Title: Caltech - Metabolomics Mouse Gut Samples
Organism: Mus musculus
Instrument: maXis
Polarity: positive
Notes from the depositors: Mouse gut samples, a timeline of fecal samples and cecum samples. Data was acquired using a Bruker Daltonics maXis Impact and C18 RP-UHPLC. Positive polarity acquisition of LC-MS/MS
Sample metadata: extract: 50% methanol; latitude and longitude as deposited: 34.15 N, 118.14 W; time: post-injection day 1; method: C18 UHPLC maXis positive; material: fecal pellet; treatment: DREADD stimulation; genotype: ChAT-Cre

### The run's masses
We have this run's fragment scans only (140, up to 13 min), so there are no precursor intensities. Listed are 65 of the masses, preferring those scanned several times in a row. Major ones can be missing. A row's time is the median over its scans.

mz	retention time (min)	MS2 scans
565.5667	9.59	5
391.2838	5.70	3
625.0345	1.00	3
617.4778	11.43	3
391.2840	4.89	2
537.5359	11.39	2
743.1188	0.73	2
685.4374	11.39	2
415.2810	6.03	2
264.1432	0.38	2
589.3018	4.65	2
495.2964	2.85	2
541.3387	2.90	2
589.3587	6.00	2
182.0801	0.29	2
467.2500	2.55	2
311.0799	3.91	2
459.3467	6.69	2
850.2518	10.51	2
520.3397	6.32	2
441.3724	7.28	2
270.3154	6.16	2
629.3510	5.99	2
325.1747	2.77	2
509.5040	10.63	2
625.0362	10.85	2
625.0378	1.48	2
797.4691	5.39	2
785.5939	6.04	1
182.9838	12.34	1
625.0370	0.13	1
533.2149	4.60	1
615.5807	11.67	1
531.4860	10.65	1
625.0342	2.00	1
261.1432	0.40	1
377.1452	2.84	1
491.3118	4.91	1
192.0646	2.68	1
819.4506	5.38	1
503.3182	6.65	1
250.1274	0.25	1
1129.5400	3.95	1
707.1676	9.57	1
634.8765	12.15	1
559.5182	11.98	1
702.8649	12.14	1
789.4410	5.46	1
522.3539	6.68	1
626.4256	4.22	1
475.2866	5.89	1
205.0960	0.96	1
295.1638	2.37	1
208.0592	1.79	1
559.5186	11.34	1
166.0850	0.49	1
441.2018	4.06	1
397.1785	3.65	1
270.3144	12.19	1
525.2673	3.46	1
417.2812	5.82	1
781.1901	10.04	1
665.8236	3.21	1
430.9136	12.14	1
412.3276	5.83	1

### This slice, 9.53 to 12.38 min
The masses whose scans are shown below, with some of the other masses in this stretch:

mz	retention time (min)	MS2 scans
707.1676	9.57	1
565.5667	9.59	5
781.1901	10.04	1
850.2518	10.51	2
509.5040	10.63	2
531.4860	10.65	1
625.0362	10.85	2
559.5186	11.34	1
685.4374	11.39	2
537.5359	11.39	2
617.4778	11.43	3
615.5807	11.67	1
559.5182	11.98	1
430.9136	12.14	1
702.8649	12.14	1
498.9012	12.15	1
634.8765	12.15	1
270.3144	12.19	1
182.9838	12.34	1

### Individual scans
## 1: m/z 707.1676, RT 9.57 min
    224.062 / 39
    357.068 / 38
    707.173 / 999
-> Reads as siloxane background ion. This scan alone may not settle the call. (p = 0.93)

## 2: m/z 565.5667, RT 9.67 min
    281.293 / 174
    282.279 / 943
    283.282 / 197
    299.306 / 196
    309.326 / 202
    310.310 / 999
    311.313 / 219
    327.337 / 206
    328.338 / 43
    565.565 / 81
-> Likely N-[2-(hexadecanoylamino)ethyl]octadecanamide, CCCCCCCCCCCCCCCCCC(=O)NCCNC(=O)CCCCCCCCCCCCCCC or a close isomer (C36H72N2O2, [M+H]+). (p = 0.73).
Peak assignments: 565.565 precursor; 327.337 C20H43N2O+; 310.310 C20H40NO+; 309.326 C20H41N2+; 299.306 C18H39N2O+; 282.279 C18H36NO+; 281.293 C18H37N2+

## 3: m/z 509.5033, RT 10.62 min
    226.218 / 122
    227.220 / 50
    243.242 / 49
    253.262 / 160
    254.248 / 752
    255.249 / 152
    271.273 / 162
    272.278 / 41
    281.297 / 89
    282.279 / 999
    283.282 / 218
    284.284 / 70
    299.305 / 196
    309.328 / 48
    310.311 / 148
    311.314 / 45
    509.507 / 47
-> [M+H]+ of C32H64N2O2; a weak lead is N-[2-(tetradecanoylamino)ethyl]hexadecanamide, CCCCCCCCCCCCCCCC(=O)NCCNC(=O)CCCCCCCCCCCCC or something close to it. (p = 0.50). Likely class: Fatty Acyls.
Peak assignments: 299.305 C18H39N2O+; 282.279 C18H36NO+; 271.273 C16H35N2O+; 254.248 C16H32NO+; 253.262 C16H33N2+; 243.242 C14H31N2O+

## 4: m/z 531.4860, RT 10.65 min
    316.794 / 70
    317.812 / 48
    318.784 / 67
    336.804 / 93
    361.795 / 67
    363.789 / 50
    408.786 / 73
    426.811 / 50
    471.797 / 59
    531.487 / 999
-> Comes out with scan 3, and together they fit one molecule, C32H64N2O2, as [M+H]+ there and [M+Na]+ here. The ion is then C32H64N2NaO2+.

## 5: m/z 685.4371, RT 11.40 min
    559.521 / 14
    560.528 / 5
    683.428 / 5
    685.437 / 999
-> Composition C42H63NaO4P+; not identified further. Another ion of the same compound would help confirm this.

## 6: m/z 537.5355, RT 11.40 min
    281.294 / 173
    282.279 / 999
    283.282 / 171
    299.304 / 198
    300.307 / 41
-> [M+H]+ of C34H68N2O2; a weak lead is N-[2-(hexadecanoylamino)ethyl]hexadecanamide, CCCCCCCCCCCCCCCC(=O)NCCNC(=O)CCCCCCCCCCCCCCC or something close to it. (p = 0.68). Likely class: Fatty Acyls.
Peak assignments: 299.304 C18H39N2O+; 282.279 C18H36NO+; 281.294 C18H37N2+

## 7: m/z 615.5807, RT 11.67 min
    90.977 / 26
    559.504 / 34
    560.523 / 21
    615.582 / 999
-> Reads as inorganic or metal-containing ion. This scan alone may not settle the call. (p = 0.78)

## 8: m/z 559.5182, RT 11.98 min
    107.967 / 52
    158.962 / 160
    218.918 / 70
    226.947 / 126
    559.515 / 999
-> Reads as inorganic or metal-containing ion. This scan alone may not settle the call. (p = 0.72)

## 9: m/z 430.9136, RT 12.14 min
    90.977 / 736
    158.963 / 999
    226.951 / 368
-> Reads as salt cluster ion. (p = 0.84)

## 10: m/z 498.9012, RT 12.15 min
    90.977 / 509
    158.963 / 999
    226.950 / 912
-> Reads as salt cluster ion. (p = 0.96)

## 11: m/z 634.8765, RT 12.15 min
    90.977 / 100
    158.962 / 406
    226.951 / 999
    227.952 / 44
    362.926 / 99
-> Reads as salt cluster ion. (p = 0.80)

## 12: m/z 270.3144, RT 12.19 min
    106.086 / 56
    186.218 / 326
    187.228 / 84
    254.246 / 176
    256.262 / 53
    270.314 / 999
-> Best ion formula, uncertain: C18H40N+.

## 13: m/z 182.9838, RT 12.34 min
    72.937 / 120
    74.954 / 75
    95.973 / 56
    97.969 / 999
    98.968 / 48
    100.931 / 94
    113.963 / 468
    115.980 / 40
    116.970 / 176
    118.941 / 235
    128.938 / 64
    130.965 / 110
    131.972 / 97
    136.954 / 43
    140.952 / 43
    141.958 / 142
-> Reads as inorganic or metal-containing ion. (p = 0.80)

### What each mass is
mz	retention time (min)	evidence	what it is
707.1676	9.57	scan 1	probably a siloxane background ion
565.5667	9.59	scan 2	likely N-[2-(hexadecanoylamino)ethyl]octadecanamide or an isomer, C36H72N2O2 [M+H]+, usually a lab contaminant
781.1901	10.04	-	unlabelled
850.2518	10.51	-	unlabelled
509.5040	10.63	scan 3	tentatively N-[2-(tetradecanoylamino)ethyl]hexadecanamide or an isomer, C32H64N2O2 [M+H]+, usually a lab contaminant
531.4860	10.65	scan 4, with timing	probably [M+Na]+ of the molecule that gives 509.5040 (C32H64N2O2), usually a lab contaminant
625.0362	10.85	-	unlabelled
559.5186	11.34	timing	probably [M+Na]+ of the molecule that gives 537.5359 (tentatively N-[2-(hexadecanoylamino)ethyl]hexadecanamide or an isomer), usually a lab contaminant
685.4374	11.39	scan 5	probably C42H63NaO4P+
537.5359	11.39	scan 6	tentatively N-[2-(hexadecanoylamino)ethyl]hexadecanamide or an isomer, C34H68N2O2 [M+H]+, usually a lab contaminant
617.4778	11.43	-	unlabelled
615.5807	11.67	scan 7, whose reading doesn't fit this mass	unlabelled
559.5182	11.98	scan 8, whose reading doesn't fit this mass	unlabelled
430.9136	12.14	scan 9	probably a salt cluster ion
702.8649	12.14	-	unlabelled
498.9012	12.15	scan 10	probably a salt cluster ion
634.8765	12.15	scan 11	probably a salt cluster ion
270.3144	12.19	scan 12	tentatively C18H40N+
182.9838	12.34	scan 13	probably an inorganic or metal-containing ion

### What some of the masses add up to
- At 10.63 min, 2 masses probably come from one molecule, tentatively N-[2-(tetradecanoylamino)ethyl]hexadecanamide or an isomer (C32H64N2O2), usually a lab contaminant: 509.5040 [M+H]+ and 531.4860 [M+Na]+.
- At 11.39 min, 2 masses probably come from one molecule, tentatively N-[2-(hexadecanoylamino)ethyl]hexadecanamide or an isomer (C34H68N2O2), usually a lab contaminant: 537.5359 [M+H]+ and 559.5186 [M+Na]+.